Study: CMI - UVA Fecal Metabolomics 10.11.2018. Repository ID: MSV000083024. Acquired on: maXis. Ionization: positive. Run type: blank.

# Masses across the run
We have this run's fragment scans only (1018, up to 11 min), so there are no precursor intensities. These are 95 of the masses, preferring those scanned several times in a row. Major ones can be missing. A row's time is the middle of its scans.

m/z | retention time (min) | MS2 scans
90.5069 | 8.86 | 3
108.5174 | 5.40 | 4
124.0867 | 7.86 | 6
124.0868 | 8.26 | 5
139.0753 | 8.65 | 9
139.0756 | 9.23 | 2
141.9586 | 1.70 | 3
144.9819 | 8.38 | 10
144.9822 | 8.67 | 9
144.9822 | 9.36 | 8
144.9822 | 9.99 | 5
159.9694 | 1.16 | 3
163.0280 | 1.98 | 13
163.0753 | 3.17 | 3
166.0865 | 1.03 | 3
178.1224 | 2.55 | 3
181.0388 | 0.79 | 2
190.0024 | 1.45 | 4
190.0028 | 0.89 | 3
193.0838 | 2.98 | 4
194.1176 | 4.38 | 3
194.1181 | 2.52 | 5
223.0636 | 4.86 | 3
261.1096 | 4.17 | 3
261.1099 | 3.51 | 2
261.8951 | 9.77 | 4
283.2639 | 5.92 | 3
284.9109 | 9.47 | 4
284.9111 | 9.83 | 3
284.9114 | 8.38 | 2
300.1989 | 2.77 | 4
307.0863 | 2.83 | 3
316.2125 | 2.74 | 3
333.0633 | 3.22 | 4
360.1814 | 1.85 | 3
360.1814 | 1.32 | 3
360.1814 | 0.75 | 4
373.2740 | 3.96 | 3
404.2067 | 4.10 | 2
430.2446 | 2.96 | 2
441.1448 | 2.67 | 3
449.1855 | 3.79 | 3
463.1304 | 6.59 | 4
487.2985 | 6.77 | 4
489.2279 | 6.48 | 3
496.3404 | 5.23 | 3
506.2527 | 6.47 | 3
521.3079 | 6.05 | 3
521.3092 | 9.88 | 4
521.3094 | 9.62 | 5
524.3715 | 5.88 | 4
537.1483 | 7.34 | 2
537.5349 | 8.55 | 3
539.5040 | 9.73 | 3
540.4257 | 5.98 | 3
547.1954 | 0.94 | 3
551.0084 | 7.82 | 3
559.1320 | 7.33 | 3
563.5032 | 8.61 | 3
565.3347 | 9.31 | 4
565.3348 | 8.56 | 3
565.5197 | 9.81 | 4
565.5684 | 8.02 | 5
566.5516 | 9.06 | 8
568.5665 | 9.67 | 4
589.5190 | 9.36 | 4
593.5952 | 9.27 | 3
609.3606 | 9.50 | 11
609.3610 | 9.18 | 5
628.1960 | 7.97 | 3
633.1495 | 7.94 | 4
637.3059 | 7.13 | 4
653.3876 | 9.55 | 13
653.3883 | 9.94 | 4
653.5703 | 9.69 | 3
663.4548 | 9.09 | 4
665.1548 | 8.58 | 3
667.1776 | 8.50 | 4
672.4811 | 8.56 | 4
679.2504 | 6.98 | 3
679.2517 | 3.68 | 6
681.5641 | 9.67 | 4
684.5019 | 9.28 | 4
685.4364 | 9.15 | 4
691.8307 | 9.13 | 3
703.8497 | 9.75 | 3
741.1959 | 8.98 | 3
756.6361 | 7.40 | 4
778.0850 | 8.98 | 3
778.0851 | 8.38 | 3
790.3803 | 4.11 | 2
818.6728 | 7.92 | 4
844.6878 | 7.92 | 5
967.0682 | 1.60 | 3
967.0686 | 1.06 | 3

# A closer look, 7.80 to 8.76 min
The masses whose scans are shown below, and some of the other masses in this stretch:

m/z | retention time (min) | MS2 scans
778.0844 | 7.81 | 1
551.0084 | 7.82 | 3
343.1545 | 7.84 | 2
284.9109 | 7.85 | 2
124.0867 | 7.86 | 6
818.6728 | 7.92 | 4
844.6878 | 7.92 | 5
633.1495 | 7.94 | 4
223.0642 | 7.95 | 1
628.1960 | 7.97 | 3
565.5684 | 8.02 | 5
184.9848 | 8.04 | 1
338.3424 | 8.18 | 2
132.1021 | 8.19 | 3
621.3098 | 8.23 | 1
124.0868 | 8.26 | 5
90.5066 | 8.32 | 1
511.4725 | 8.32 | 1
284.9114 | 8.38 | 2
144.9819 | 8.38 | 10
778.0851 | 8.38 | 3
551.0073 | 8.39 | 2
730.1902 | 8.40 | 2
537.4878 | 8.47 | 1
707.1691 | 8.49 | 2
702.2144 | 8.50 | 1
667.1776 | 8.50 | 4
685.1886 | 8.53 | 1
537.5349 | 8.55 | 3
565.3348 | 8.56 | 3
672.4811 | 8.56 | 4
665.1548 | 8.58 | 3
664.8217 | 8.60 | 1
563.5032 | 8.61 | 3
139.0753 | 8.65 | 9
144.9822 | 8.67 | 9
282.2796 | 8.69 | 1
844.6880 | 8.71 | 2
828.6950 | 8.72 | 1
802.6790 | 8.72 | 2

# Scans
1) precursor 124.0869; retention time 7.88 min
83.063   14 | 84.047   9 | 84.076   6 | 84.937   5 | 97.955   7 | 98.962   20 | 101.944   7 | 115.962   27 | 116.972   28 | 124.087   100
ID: Tentative composition C6H10N3+. A better scan would help confirm this.

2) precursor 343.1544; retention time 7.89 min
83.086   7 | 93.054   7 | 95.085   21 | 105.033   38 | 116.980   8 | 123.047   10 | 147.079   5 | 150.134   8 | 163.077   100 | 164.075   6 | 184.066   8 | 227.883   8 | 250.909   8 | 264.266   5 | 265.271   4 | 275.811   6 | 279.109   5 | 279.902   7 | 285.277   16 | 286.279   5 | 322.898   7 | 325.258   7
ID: [M+H]+ of C20H22O5, probably Di(propylene glycol) dibenzoate, CC(COCC(C)OC(=O)c1ccccc1)OC(=O)c1ccccc1. (p = 0.72). Likely class: Benzene and substituted derivatives.
Annotated peaks:
m/z 163.077 C10H11O2+ (*CC(C)OC(=O)c1ccccc1)
m/z 105.033 C7H5O+ benzoyl
m/z 95.085 C7H11+
m/z 93.054 C3H9O3+
m/z 83.086 C6H11+
Candidates for C20H22O5 [M+H]+, with the chance of each:
Di(propylene glycol) dibenzoate, CC(COCC(C)OC(=O)c1ccccc1)OC(=O)c1ccccc1, p=0.72
3-(3-benzoyloxypropoxy)propyl benzoate, O=C(OCCCOCCCOC(=O)c1ccccc1)c1ccccc1, p=0.12
2-(2-benzoyloxypropoxy)propyl benzoate, CC(COC(=O)c1ccccc1)OCC(C)OC(=O)c1ccccc1, p=0.11
other, p=0.05

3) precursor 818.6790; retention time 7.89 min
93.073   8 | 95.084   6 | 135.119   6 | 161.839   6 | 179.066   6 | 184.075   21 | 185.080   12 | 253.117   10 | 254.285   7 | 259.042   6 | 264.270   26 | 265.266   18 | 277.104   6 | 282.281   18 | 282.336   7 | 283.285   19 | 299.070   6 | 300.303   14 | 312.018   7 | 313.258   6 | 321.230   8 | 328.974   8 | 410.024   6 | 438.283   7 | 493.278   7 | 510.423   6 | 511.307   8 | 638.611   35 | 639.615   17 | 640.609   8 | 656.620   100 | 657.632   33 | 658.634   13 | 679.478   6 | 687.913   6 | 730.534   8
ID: Ion C46H92NO10+, likely [M+H]+ of C46H91NO10; structure open. A better scan would help confirm this. (p = 0.74).
Annotated peaks:
m/z 656.620 C40H82NO5+ (loss of C6H10O5)
m/z 640.609 C43H78NO2+
m/z 638.611 C40H80NO4+ (loss of C6H12O6)
m/z 282.281 C18H36NO+
m/z 264.270 C18H34N+
m/z 254.285 C17H36N+
m/z 185.080 C9H13O4+
m/z 184.075 C12H10NO+

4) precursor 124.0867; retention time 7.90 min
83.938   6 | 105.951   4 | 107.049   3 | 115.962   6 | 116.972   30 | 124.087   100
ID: Tentative composition C6H10N3+.

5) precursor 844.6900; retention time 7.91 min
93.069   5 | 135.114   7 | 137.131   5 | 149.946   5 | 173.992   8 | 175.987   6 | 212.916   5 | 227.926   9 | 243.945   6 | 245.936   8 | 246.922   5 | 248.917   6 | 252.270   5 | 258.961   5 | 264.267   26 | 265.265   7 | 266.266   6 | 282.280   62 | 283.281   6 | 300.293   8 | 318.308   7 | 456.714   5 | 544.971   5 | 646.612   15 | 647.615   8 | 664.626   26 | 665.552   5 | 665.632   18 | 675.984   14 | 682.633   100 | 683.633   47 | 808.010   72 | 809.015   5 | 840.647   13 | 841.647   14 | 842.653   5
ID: Ion C48H94NO10+, likely [M+H]+ of C48H93NO10; structure open. (p = 0.95). Likely class: Sphingolipids.
Annotated peaks:
m/z 683.633 C46H83O3+
m/z 682.633 C42H84NO5+ (loss of C6H10O5)
m/z 664.626 C42H82NO4+ (loss of C6H12O6)
m/z 646.612 C42H80NO3+ (loss of C6H14O7)
m/z 282.280 C18H36NO+
m/z 264.267 C18H34N+
m/z 252.270 C17H34N+
m/z 93.069 C7H9+

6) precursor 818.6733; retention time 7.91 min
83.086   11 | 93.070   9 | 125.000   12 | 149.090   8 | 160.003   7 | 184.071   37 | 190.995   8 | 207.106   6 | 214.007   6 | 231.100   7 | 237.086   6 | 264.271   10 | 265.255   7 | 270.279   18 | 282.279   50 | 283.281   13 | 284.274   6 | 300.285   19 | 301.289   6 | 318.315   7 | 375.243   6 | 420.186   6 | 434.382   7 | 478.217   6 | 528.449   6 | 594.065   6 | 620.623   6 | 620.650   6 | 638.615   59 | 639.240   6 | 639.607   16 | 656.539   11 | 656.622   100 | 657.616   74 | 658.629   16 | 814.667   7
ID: Losses from the precursor: C6H10O5 to 656.622. Small ions: 93.070 C7H9+, 83.086 C6H11+.

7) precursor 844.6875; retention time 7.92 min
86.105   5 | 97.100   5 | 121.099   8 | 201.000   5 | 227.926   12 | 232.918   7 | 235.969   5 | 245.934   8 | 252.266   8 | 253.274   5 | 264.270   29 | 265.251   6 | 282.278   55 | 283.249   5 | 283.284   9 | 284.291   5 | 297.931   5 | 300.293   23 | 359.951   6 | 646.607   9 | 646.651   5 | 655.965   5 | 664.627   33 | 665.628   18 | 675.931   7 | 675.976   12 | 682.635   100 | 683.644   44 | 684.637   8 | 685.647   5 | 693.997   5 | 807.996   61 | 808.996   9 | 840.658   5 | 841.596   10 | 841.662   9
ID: Likely the lipid HexCer 42:1;O4 (C48H93NO10, [M+H]+). (p = 0.89).
Annotated peaks:
m/z 682.635 C42H84NO5+ (loss of C6H10O5)
m/z 665.628 C46H81O2+
m/z 664.627 C42H82NO4+ (loss of C6H12O6)
m/z 646.651 C43H84NO2+ (loss of C5H10O8)
m/z 282.278 C18H36NO+
m/z 265.251 C18H33O+
m/z 264.270 C18H34N+

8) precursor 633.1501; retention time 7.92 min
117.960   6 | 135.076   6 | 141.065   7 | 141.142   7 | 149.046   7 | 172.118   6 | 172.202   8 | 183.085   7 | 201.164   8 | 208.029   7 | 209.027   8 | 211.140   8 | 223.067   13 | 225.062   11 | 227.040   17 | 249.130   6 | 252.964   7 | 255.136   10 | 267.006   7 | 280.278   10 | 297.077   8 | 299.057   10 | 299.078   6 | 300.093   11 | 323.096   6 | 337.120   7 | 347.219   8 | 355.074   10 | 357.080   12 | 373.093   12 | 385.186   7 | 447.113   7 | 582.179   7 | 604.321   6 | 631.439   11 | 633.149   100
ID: Tentative composition C33H31Cl2N4O3S+. A better scan would help confirm this. (p = 0.73).
Annotated peaks:
m/z 633.149 C33H31Cl2N4O3S+ precursor
m/z 299.078 C20H13NS+•
m/z 255.136 C12H20ClN4+
m/z 225.062 C14H11NS+•
m/z 223.067 C8H16ClN2OS+
m/z 201.164 C15H21+
m/z 183.085 C10H15OS+
m/z 149.046 C6H5N4O+
m/z 141.065 C6H9N2O2+
m/z 135.076 C4H11N2O3+
m/z 117.960 C2NO3S+

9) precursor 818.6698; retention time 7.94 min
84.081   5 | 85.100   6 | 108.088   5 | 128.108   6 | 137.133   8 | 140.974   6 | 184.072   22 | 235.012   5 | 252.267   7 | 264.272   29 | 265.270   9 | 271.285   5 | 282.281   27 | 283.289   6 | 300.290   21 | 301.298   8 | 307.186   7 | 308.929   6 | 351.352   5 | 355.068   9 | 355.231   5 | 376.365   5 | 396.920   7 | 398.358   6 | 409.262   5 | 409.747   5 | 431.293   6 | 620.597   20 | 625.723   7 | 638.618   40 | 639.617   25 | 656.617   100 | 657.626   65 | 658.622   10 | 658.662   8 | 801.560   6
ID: Ion C46H92NO10+, likely [M+H]+ of C46H91NO10; structure open. (p = 0.82).
Annotated peaks:
m/z 656.617 C40H82NO5+ (loss of C6H10O5)
m/z 620.597 C40H78NO3+ (loss of C6H14O7)
m/z 431.293 C30H39O2+
m/z 300.290 C18H38NO2+
m/z 282.281 C18H36NO+
m/z 252.267 C17H34N+
m/z 137.133 C10H17+
m/z 128.108 C7H14NO+
m/z 85.100 C6H13+
m/z 84.081 C5H10N+

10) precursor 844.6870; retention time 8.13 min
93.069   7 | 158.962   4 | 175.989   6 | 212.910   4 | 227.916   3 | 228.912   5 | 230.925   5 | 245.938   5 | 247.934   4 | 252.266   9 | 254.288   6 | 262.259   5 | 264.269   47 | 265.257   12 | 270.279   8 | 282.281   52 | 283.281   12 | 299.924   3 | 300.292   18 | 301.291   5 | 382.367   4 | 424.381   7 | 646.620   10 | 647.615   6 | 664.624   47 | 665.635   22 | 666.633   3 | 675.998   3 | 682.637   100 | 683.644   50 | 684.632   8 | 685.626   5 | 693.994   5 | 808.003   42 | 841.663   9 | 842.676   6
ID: Composition C48H94NO10+; not identified further. (p = 0.90).
Annotated peaks:
m/z 684.632 C45H82NO3+
m/z 682.637 C42H84NO5+ (loss of C6H10O5)
m/z 664.624 C42H82NO4+ (loss of C6H12O6)
m/z 647.615 C46H79O+
m/z 424.381 C26H50NO3+
m/z 301.291 C22H37+
m/z 300.292 C18H38NO2+
m/z 282.281 C18H36NO+
m/z 270.279 C17H36NO+
m/z 264.269 C18H34N+
m/z 93.069 C7H9+

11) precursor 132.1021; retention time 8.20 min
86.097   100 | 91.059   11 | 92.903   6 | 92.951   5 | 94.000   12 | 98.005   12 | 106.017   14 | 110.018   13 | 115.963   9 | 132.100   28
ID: Ion C6H14NO2+, likely [M+H]+ of C6H13NO2; structure open. (p = 0.98). Likely class: Carboxylic acids and derivatives.
Annotated peaks:
m/z 86.097 C5H12N+ (loss of CH2O2)
Candidates for C6H13NO2 [M+H]+, with the chance of each:
Leucine, CC(C)CC(N)C(=O)O, p=0.37
Isoleucine, CCC(C)C(N)C(=O)O, p=0.04
other, p=0.59

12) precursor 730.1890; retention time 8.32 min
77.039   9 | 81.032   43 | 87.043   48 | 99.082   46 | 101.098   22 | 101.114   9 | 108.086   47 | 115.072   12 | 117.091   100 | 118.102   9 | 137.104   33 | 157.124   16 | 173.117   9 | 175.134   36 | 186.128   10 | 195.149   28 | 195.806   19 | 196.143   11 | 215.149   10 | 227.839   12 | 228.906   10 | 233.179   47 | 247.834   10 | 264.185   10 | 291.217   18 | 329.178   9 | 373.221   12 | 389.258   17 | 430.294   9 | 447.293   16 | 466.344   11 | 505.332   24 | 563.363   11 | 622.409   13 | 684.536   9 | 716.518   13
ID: Tentative composition C30H36NO20+. A better scan would help confirm this. Much of the strong signal is not assigned to this ion.

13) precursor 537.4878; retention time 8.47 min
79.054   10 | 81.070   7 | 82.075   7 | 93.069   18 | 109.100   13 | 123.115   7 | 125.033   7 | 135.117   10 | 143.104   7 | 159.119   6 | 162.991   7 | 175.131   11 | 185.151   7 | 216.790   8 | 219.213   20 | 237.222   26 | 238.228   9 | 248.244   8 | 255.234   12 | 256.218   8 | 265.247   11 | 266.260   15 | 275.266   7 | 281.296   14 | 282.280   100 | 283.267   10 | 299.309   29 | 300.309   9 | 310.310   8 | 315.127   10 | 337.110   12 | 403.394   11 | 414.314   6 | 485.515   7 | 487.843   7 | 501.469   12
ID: Tentative composition C34H65O4+. Much of the strong signal is not assigned to this ion.

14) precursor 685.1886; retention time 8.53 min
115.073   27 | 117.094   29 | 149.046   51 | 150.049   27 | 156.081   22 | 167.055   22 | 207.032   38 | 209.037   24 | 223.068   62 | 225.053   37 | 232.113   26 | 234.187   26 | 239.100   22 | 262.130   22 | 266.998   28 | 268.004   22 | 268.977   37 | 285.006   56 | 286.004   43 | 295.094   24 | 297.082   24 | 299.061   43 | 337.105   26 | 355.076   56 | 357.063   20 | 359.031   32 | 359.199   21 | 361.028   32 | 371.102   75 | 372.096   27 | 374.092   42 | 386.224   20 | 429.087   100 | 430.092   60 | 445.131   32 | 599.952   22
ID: Likely siloxane background ion. A better scan would help confirm this. (p = 0.93)

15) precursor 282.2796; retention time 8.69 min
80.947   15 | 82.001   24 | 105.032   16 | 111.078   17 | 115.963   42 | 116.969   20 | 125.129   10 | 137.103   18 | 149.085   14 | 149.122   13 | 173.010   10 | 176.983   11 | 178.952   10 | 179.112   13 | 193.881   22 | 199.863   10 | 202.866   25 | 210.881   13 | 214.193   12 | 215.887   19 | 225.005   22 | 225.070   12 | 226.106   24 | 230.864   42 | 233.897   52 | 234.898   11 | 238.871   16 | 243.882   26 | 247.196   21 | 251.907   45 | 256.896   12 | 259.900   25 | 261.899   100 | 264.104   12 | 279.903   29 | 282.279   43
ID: Tentative composition C18H36NO+. Much of the strong signal is not assigned to this ion.

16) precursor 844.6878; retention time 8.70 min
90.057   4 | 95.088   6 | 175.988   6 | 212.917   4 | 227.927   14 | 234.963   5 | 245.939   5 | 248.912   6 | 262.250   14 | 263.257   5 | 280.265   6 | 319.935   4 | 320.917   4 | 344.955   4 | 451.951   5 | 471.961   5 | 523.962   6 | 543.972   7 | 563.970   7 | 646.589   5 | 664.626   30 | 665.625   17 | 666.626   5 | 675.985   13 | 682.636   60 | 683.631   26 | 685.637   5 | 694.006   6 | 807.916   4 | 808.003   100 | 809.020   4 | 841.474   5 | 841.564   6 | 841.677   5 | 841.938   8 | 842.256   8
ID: Tentative composition C48H94NO10+. A better scan would help confirm this.

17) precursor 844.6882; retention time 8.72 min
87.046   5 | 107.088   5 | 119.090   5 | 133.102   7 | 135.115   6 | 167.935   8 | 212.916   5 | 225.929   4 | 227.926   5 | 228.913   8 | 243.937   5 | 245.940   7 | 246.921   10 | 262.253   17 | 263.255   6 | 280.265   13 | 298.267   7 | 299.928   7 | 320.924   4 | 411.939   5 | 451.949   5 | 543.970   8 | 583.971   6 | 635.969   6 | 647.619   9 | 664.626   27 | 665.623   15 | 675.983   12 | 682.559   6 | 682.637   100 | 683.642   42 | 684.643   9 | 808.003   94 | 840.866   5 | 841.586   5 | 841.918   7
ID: Ion C48H94NO10+, likely [M+H]+ of C48H93NO10; structure open. (p = 0.93).
Annotated peaks:
m/z 682.637 C42H84NO5+ (loss of C6H10O5)
m/z 682.559 C40H76NO7+ (loss of C8H18O3)
m/z 665.623 C46H81O2+
m/z 664.626 C42H82NO4+ (loss of C6H12O6)
m/z 280.265 C18H34NO+
m/z 262.253 C18H32N+
m/z 133.102 C10H13+

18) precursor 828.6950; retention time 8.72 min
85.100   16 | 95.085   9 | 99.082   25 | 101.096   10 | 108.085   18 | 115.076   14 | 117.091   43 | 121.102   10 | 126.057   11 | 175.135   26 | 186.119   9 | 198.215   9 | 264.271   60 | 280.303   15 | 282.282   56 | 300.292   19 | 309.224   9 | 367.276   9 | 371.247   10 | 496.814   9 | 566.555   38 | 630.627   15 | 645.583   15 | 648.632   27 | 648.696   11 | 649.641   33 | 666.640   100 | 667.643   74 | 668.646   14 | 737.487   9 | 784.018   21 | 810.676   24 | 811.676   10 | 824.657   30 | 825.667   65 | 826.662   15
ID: Ion C48H94NO9+, likely [M+H]+ of C48H93NO9; structure open. (p = 0.75).
Annotated peaks:
m/z 667.643 C46H83O2+
m/z 666.640 C42H84NO4+ (loss of C6H10O5)
m/z 648.632 C42H82NO3+ (loss of C6H12O6)
m/z 566.555 C36H72NO3+
m/z 371.247 C23H33NO3+•
m/z 309.224 C22H29O+
m/z 300.292 C18H38NO2+
m/z 264.271 C18H34N+
m/z 175.135 C12H17N+•
m/z 121.102 C9H13+
m/z 117.091 C6H13O2+
m/z 115.076 C6H11O2+
m/z 101.096 C6H13O+
m/z 99.082 C6H11O+
m/z 95.085 C7H11+

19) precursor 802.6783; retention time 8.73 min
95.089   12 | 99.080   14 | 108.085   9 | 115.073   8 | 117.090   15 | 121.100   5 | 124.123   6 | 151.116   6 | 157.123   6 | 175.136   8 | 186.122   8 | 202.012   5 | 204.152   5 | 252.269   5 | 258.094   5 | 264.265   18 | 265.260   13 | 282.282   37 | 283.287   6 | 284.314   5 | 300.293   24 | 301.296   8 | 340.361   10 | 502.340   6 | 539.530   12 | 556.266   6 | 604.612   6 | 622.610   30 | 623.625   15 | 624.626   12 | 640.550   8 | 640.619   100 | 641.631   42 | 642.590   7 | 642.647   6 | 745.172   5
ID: Likely the lipid HexCer 40:0;O3 (C46H91NO9, [M+H]+). (p = 0.75).
Annotated peaks:
m/z 640.619 C44H80O2+•
m/z 640.550 C38H74NO6+ (loss of C8H18O3)
m/z 624.626 C40H82NO3+ (loss of C6H10O6)
m/z 622.610 C40H80NO3+ (loss of C6H12O6)
m/z 252.269 C17H34N+
m/z 157.123 C9H17O2+
m/z 117.090 C6H13O2+
m/z 99.080 C6H11O+

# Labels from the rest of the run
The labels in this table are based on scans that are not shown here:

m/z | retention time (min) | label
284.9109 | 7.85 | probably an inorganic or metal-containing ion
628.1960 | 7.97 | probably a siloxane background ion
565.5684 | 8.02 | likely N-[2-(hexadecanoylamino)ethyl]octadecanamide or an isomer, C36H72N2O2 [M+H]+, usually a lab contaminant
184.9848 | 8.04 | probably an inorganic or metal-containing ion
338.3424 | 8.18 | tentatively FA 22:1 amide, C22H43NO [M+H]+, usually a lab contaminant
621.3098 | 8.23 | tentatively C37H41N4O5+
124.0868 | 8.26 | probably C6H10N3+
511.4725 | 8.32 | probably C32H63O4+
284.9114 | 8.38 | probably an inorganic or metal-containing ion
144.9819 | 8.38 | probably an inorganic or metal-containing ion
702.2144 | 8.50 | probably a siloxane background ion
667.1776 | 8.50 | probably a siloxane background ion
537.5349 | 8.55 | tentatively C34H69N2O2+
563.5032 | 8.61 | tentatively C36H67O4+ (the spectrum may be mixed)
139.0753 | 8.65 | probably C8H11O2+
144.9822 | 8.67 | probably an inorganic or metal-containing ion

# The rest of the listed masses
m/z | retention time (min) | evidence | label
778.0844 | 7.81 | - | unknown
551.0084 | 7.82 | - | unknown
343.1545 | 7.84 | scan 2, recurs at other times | likely Di(propylene glycol) dibenzoate, C20H22O5 [M+H]+, usually a lab contaminant (perhaps background, or a peak's tail)
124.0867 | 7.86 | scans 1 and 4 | tentatively C6H10N3+
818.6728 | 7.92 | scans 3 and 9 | probably C46H91NO10 [M+H]+
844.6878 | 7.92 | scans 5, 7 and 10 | likely HexCer 42:1;O4, C48H93NO10 [M+H]+
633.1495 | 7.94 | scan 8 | tentatively C33H31Cl2N4O3S+
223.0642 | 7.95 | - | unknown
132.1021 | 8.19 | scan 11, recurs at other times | probably C6H13NO2 [M+H]+ (perhaps background, or a peak's tail)
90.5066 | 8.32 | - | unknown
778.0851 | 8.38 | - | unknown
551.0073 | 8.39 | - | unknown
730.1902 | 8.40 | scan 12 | tentatively C30H36NO20+ (the spectrum may be mixed)
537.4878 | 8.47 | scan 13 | tentatively C34H65O4+ (the spectrum may be mixed)
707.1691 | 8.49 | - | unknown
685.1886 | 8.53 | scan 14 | probably a siloxane background ion
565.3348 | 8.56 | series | probably a PEG-type polymer or detergent, one of a series with steps of C2H4O
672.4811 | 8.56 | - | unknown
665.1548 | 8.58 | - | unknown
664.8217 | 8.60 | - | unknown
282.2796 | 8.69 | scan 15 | tentatively C18H36NO+ (the spectrum may be mixed)
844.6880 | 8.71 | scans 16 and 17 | probably C48H93NO10 [M+H]+
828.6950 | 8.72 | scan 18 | probably C48H93NO9 [M+H]+
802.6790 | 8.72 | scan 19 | likely HexCer 40:0;O3, C46H91NO9 [M+H]+